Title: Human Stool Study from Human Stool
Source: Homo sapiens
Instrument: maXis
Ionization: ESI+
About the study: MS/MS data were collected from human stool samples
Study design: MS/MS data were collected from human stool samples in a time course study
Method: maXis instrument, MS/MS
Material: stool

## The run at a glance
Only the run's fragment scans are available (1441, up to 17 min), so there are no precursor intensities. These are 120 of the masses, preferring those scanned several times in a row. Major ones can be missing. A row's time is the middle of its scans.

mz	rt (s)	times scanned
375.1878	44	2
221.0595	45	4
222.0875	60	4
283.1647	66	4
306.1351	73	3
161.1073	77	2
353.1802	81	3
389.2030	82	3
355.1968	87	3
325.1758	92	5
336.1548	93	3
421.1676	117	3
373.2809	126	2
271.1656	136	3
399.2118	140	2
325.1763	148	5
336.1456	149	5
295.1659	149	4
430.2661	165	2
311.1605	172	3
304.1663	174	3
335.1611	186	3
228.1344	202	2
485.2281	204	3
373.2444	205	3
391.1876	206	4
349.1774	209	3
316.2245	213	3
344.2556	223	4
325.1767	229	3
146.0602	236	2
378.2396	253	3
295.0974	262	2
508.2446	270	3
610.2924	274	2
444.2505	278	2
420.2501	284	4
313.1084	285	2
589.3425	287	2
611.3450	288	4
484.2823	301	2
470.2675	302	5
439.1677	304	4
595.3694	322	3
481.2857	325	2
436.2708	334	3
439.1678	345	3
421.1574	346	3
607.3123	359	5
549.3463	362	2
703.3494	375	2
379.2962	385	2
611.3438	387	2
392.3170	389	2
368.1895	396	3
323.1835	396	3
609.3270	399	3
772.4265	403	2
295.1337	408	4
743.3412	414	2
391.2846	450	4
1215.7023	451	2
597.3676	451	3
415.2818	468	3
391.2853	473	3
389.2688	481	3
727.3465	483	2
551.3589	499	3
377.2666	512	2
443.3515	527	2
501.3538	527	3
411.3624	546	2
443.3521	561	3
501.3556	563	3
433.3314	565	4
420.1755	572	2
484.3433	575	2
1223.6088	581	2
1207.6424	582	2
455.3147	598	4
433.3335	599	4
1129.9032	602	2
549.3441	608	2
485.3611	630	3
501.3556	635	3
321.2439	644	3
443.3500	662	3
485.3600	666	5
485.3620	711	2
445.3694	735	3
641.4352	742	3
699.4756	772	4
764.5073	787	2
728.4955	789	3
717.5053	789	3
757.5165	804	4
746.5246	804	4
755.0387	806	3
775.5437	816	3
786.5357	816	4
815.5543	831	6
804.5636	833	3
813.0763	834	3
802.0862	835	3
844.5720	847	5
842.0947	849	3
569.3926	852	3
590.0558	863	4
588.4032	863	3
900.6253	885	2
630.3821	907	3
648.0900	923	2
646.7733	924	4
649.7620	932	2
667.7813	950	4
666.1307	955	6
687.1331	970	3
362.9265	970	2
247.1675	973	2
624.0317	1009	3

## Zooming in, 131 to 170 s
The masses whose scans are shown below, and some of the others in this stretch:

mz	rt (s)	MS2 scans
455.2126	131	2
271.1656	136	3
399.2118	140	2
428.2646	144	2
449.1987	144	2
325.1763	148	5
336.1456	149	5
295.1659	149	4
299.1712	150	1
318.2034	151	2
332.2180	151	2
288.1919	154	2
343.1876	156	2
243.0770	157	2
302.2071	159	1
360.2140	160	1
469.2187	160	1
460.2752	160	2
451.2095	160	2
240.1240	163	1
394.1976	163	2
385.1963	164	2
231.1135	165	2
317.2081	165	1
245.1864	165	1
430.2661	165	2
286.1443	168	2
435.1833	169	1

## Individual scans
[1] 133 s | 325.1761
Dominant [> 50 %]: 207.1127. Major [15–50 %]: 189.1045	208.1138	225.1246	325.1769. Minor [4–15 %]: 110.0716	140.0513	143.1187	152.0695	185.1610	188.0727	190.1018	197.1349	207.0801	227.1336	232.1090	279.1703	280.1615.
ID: Ion formula probably C16H25N2O5+. This scan alone may not settle the call. Estimated probability 0.70.
Assigned peaks:
325.1769 = C16H25N2O5+ precursor
279.1703 = C15H23N2O3+ (loss of CH2O2)
225.1246 = C11H17N2O3+
207.1127 = C11H15N2O2+
207.0801 = C15H11O+
152.0695 = C8H10NO2+
143.1187 = C7H15N2O+

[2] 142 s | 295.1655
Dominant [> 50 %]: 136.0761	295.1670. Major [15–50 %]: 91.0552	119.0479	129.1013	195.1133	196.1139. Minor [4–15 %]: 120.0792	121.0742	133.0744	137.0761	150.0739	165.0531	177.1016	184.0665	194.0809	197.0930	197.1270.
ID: Ion C15H23N2O4+, likely [M+H]+ of C15H22N2O4; structure open. Estimated probability 0.91.
Ranked candidates for C15H22N2O4 [M+H]+:
2-(6-aminohexanoylamino)-3-(4-hydroxyphenyl)propanoic acid, NCCCCCC(=O)NC(Cc1ccc(O)cc1)C(=O)O, p=0.09
H-Leu-Tyr-OH, CC(C)CC(N)C(=O)NC(Cc1ccc(O)cc1)C(=O)O, p=0.06
H-Tyr-Ile-OH, CCC(C)C(NC(=O)C(N)Cc1ccc(O)cc1)C(=O)O, p=0.05
none of these, p=0.80
Assigned peaks:
295.1670 = C15H23N2O4+ precursor
197.0930 = C9H13N2O3+ (loss of C6H10O)
195.1133 = C10H15N2O2+
194.0809 = C10H12NO3+
177.1016 = C10H13N2O+
136.0761 = C8H10NO+
129.1013 = C6H13N2O+
91.0552 = C7H7+

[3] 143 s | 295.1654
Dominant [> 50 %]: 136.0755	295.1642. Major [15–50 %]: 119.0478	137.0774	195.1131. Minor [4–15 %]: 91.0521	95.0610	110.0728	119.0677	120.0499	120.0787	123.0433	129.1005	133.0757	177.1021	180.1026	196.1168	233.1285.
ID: Ion C15H23N2O4+, likely [M+H]+ of C15H22N2O4; structure open. Estimated probability 0.97.
Ranked candidates for C15H22N2O4 [M+H]+:
2-(6-aminohexanoylamino)-3-(4-hydroxyphenyl)propanoic acid, NCCCCCC(=O)NC(Cc1ccc(O)cc1)C(=O)O, p=0.07
H-Tyr-Ile-OH, CCC(C)C(NC(=O)C(N)Cc1ccc(O)cc1)C(=O)O, p=0.07
H-Tyr-Leu-OH, CC(C)CC(NC(=O)C(N)Cc1ccc(O)cc1)C(=O)O, p=0.06
H-Leu-Tyr-OH, CC(C)CC(N)C(=O)NC(Cc1ccc(O)cc1)C(=O)O, p=0.05
none of these, p=0.75
Assigned peaks:
295.1642 = C15H23N2O4+ precursor
233.1285 = C13H17N2O2+ (loss of C2H6O2)
195.1131 = C10H15N2O2+
180.1026 = C10H14NO2+
177.1021 = C10H13N2O+
136.0755 = C8H10NO+
133.0757 = C8H9N2+
123.0433 = C7H7O2+
95.0610 = C5H7N2+

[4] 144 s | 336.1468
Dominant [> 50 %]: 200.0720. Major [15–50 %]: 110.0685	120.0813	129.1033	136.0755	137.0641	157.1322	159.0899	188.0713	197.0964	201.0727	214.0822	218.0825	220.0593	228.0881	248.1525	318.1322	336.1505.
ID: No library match. Formula: undetermined. Small ions: 129.1033 C6H13N2O+, 120.0813 C8H10N+. Often a marker: 120.0813 (phenylalanine immonium); isomers are possible.

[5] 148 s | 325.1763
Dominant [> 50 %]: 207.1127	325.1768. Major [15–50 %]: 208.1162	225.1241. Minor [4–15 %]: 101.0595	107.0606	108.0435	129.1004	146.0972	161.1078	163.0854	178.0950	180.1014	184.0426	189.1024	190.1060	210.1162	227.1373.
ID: Ion formula probably C16H25N2O5+. Estimated probability 0.84.
Assigned peaks:
325.1768 = C16H25N2O5+ precursor
225.1241 = C11H17N2O3+
207.1127 = C11H15N2O2+
189.1024 = C11H13N2O+
180.1014 = C10H14NO2+
163.0854 = C9H11N2O+
161.1078 = C10H13N2+
146.0972 = C10H12N+
108.0435 = C6H6NO+
107.0606 = C6H7N2+
101.0595 = C5H9O2+

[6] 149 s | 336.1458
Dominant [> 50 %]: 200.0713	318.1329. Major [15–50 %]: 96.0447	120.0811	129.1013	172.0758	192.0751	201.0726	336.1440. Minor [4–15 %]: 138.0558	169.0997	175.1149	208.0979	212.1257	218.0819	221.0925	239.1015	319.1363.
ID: Ion formula probably C17H22NO6+. This scan alone may not settle the call. Estimated probability 0.71.
Assigned peaks:
336.1440 = C17H22NO6+ precursor
318.1329 = C17H20NO5+ (loss of H2O)
218.0819 = C12H12NO3+
208.0979 = C11H14NO3+
200.0713 = C12H10NO2+
172.0758 = C11H10NO+
138.0558 = C7H8NO2+
120.0811 = C8H10N+
96.0447 = C5H6NO+

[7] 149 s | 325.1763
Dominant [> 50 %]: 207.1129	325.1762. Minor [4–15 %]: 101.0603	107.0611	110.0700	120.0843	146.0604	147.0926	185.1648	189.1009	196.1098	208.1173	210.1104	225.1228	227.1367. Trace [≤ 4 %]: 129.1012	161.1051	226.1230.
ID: Ion formula probably C16H25N2O5+. Estimated probability 0.84.
Assigned peaks:
325.1762 = C16H25N2O5+ precursor
225.1228 = C11H17N2O3+
207.1129 = C11H15N2O2+
189.1009 = C11H13N2O+
185.1648 = C10H21N2O+
147.0926 = C9H11N2+
146.0604 = C9H8NO+
107.0611 = C6H7N2+
101.0603 = C5H9O2+

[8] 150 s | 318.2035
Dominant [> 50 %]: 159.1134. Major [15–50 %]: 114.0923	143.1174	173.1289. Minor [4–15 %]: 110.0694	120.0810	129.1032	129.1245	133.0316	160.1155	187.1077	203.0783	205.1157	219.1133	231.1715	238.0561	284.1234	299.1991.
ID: Ion formula probably C14H28N3O5+. This scan alone may not settle the call. Estimated probability 0.79.
Assigned peaks:
231.1715 = C11H23N2O3+ (loss of C3H5NO2)
219.1133 = C12H15N2O2+
187.1077 = C8H15N2O3+
173.1289 = C8H17N2O2+
159.1134 = C7H15N2O2+
143.1174 = C7H15N2O+
129.1032 = C6H13N2O+
120.0810 = C8H10N+
114.0923 = C6H12NO+

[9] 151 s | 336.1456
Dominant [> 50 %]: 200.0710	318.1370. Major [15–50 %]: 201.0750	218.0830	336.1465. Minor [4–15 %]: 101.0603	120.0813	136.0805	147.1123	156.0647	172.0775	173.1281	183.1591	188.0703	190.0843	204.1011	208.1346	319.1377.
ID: Ion formula probably C17H22NO6+.

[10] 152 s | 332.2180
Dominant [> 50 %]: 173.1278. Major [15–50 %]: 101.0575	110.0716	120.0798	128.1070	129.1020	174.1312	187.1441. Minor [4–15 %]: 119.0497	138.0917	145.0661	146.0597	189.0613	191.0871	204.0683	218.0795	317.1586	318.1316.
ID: Ion C15H30N3O5+, likely [M+H]+ of C15H29N3O5; structure open. This scan alone may not settle the call. Estimated probability 0.90.
Assigned peaks:
187.1441 = C9H19N2O2+
173.1278 = C8H17N2O2+
146.0597 = C9H8NO+
138.0917 = C8H12NO+
129.1020 = C6H13N2O+
128.1070 = C7H14NO+
120.0798 = C8H10N+
119.0497 = C8H7O+
110.0716 = C5H8N3+

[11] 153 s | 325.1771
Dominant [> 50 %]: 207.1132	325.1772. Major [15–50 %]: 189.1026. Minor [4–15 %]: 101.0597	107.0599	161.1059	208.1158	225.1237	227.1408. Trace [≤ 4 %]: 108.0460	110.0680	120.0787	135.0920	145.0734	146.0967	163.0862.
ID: Ion formula probably C16H25N2O5+. This scan alone may not settle the call. Estimated probability 0.81.
Assigned peaks:
325.1772 = C16H25N2O5+ precursor
225.1237 = C11H17N2O3+
207.1132 = C11H15N2O2+
189.1026 = C11H13N2O+
107.0599 = C6H7N2+
101.0597 = C5H9O2+

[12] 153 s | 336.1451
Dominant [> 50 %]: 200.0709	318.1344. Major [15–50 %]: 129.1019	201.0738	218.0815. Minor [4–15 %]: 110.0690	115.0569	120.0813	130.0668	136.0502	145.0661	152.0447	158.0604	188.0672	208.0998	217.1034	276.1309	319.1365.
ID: Ion formula probably C17H22NO6+. This scan alone may not settle the call. Estimated probability 0.79.
Assigned peaks:
318.1344 = C17H20NO5+ (loss of H2O)
218.0815 = C12H12NO3+
200.0709 = C12H10NO2+
158.0604 = C10H8NO+
120.0813 = C8H10N+

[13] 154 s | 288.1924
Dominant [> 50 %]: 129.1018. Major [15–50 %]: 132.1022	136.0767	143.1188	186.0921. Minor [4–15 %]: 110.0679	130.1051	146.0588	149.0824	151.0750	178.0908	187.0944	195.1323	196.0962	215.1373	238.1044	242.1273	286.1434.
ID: Ion C13H26N3O4+, likely [M+H]+ of C13H25N3O4; structure open. Estimated probability 0.80.
Assigned peaks:
196.0962 = C10H14NO3+
151.0750 = C9H11O2+
143.1188 = C7H15N2O+
136.0767 = C8H10NO+
132.1022 = C6H14NO2+
129.1018 = C6H13N2O+

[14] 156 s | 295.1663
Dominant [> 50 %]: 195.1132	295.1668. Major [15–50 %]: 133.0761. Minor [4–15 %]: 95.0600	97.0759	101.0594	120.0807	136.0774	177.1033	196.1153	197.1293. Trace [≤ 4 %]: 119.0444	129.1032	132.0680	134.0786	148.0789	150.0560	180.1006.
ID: Ion formula probably C15H23N2O4+. Estimated probability 0.61.
Assigned peaks:
295.1668 = C15H23N2O4+ precursor
197.1293 = C10H17N2O2+ (loss of C5H6O2)
195.1132 = C10H15N2O2+
177.1033 = C10H13N2O+
133.0761 = C8H9N2+
120.0807 = C8H10N+
101.0594 = C5H9O2+
97.0759 = C5H9N2+
95.0600 = C5H7N2+

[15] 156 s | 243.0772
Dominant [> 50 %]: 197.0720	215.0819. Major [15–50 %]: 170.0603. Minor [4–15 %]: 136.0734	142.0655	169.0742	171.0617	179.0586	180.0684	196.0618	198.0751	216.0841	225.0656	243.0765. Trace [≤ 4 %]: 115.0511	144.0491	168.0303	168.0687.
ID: Ion C13H11N2O3+, likely [M+H]+ of C13H10N2O3; structure open. Estimated probability 0.98.
Ranked candidates for C13H10N2O3 [M+H]+:
Cc1nc(C(=O)O)cc2c1[nH]c1ccc(O)cc12 (in silico), p=0.08
5-(6-hydroxy-1H-indol-3-yl)-1H-pyrrole-2-carboxylic acid, O=C(O)c1ccc(-c2c[nH]c3cc(O)ccc23)[nH]1, p=0.04
Cc1nc(C(=O)O)cc2c1[nH]c1cc(O)ccc12 (in silico), p=0.03
5-(4-hydroxy-1H-indol-3-yl)-1H-pyrrole-2-carboxylic acid, O=C(O)c1ccc(-c2c[nH]c3cccc(O)c23)[nH]1, p=0.03
none of these, p=0.82
Assigned peaks:
243.0765 = C13H11N2O3+ precursor
225.0656 = C13H9N2O2+ (loss of H2O)
215.0819 = C12H11N2O2+ (loss of CO)
197.0720 = C12H9N2O+ (loss of CH2O2)
170.0603 = C11H8NO+ (loss of C2H3NO2)
142.0655 = C10H8N+

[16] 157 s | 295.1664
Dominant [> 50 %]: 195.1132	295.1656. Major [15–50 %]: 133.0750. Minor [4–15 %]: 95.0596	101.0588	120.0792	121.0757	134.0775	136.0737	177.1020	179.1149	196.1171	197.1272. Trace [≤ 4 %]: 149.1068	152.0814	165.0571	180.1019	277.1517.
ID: Ion formula probably C15H23N2O4+. Estimated probability 0.61.
Assigned peaks:
295.1656 = C15H23N2O4+ precursor
197.1272 = C10H17N2O2+ (loss of C5H6O2)
195.1132 = C10H15N2O2+
177.1020 = C10H13N2O+
133.0750 = C8H9N2+
121.0757 = C7H9N2+
101.0588 = C5H9O2+
95.0596 = C5H7N2+

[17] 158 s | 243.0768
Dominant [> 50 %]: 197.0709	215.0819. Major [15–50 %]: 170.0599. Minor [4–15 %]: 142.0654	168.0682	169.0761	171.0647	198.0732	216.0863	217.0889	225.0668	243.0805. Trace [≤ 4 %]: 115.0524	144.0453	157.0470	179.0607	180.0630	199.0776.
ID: Ion C13H11N2O3+, likely [M+H]+ of C13H10N2O3; structure open. Estimated probability 0.99.
Ranked candidates for C13H10N2O3 [M+H]+:
Cc1nc(C(=O)O)cc2c1[nH]c1ccc(O)cc12 (in silico), p=0.08
5-(6-hydroxy-1H-indol-3-yl)-1H-pyrrole-2-carboxylic acid, O=C(O)c1ccc(-c2c[nH]c3cc(O)ccc23)[nH]1, p=0.04
Cc1nc(C(=O)O)cc2c1[nH]c1cc(O)ccc12 (in silico), p=0.03
5-(4-hydroxy-1H-indol-3-yl)-1H-pyrrole-2-carboxylic acid, O=C(O)c1ccc(-c2c[nH]c3cccc(O)c23)[nH]1, p=0.03
none of these, p=0.82
Assigned peaks:
225.0668 = C13H9N2O2+ (loss of H2O)
215.0819 = C12H11N2O2+ (loss of CO)
197.0709 = C12H9N2O+ (loss of CH2O2)
170.0599 = C11H8NO+ (loss of C2H3NO2)
169.0761 = C11H9N2+ (loss of C2H2O3)
142.0654 = C10H8N+

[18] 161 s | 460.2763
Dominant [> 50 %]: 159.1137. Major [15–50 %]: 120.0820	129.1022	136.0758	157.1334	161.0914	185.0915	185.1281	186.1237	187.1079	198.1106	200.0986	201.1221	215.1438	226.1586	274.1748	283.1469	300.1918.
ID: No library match. Formula: undetermined. Small ions: 161.0914 C6H13N2O3+.

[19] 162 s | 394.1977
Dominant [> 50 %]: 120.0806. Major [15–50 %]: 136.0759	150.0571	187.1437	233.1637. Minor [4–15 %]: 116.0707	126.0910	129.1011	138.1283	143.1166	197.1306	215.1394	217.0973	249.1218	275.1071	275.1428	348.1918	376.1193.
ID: Ion C19H28N3O6+, likely [M+H]+ of C19H27N3O6; structure open. Estimated probability 0.77.
Assigned peaks:
348.1918 = C18H26N3O4+ (loss of CH2O2)
275.1071 = C17H13N3O+•
249.1218 = C13H17N2O3+
233.1637 = C14H21N2O+
217.0973 = C12H13N2O2+
215.1394 = C10H19N2O3+
187.1437 = C9H19N2O2+
138.1283 = C9H16N+
136.0759 = C8H10NO+
129.1011 = C6H13N2O+
126.0910 = C7H12NO+
120.0806 = C8H10N+
116.0707 = C5H10NO2+

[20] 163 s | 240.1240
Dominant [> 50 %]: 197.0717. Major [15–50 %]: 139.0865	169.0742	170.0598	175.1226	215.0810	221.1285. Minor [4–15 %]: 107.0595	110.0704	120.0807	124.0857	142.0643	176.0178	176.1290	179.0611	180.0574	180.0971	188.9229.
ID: Ion formula probably C12H18NO4+. This spectrum alone may not be enough to confirm it. Much of the strong signal is not assigned to this ion.

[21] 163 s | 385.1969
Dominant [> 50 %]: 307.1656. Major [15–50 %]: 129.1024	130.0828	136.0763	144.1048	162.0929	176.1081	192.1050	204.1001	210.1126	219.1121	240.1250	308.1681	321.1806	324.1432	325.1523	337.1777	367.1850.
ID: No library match. Tentative formulas, best first: C18H29N2O7+ 0.48. Neutral losses: H2O to 367.1850, CH2O2 + H2O to 321.1806. Small ions: 136.0763 C8H10NO+. Often a marker: 136.0763 (tyrosine immonium); isomers are possible.

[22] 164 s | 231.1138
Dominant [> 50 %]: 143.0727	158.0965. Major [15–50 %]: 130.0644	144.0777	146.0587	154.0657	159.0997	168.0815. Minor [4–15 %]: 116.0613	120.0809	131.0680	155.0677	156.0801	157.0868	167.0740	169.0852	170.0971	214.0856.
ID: Level 3: C13H14N2O2 | [M+H]+ | Tetrahydroharman-3-carboxylic acid or isomer | CC1NC(C(=O)O)Cc2c1[nH]c1ccccc21.
Assigned peaks:
214.0856 = C13H12NO2+ (loss of NH3)
170.0971 = C12H12N+ (loss of CH3NO2)
168.0815 = C12H10N+ (loss of CH5NO2)
167.0740 = C12H9N+•
158.0965 = C11H12N+ (loss of C2H3NO2)
156.0801 = C11H10N+ (loss of C2H5NO2)
154.0657 = C11H8N+ (loss of C2H7NO2)
143.0727 = C10H9N+•
130.0644 = C9H8N+

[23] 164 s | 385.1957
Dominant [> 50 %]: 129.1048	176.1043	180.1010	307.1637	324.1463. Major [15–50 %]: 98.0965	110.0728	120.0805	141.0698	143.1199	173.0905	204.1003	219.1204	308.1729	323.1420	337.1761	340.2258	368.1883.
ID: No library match. Formula: undetermined. Small ions: 141.0698 C11H9+, 120.0805 C8H10N+, 98.0965 C6H12N+. Often a marker: 120.0805 (phenylalanine immonium); isomers are possible.

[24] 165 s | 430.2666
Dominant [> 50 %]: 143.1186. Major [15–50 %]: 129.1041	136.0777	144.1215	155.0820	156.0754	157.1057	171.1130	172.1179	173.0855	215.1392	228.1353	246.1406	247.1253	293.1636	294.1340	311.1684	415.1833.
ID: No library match. Formula: undetermined. Small ions: 143.1186 C7H15N2O+.

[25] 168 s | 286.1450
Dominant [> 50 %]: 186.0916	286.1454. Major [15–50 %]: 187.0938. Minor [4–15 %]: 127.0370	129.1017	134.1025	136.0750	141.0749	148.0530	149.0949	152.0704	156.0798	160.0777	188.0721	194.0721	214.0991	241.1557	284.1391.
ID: Ion C17H20NO3+, likely [M+H]+ of C17H19NO3; structure open. Estimated probability 0.80.
Assigned peaks:
214.0991 = C14H14O2+•
186.0916 = C12H12NO+
156.0798 = C11H10N+
152.0704 = C8H10NO2+
148.0530 = C9H8O2+•
136.0750 = C8H10NO+

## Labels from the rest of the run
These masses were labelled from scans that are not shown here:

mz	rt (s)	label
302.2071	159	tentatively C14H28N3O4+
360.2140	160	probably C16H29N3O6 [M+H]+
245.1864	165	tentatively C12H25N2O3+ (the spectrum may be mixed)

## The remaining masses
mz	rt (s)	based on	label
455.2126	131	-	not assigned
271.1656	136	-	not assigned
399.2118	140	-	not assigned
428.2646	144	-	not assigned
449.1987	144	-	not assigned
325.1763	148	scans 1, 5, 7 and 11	tentatively C16H25N2O5+
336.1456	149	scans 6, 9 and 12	tentatively C17H22NO6+
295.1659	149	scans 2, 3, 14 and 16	probably C15H22N2O4 [M+H]+
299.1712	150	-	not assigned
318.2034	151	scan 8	tentatively C14H28N3O5+
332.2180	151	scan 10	probably C15H29N3O5 [M+H]+
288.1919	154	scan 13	probably C13H25N3O4 [M+H]+
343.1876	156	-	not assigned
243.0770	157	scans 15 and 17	probably C13H10N2O3 [M+H]+
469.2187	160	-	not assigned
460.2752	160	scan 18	not assigned
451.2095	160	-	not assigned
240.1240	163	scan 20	tentatively C12H18NO4+ (the spectrum may be mixed)
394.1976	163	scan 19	probably C19H27N3O6 [M+H]+
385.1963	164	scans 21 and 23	not assigned
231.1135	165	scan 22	tentatively Tetrahydroharman-3-carboxylic acid or an isomer, C13H14N2O2 [M+H]+
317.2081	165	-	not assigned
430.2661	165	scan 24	not assigned
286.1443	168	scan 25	probably C17H19NO3 [M+H]+
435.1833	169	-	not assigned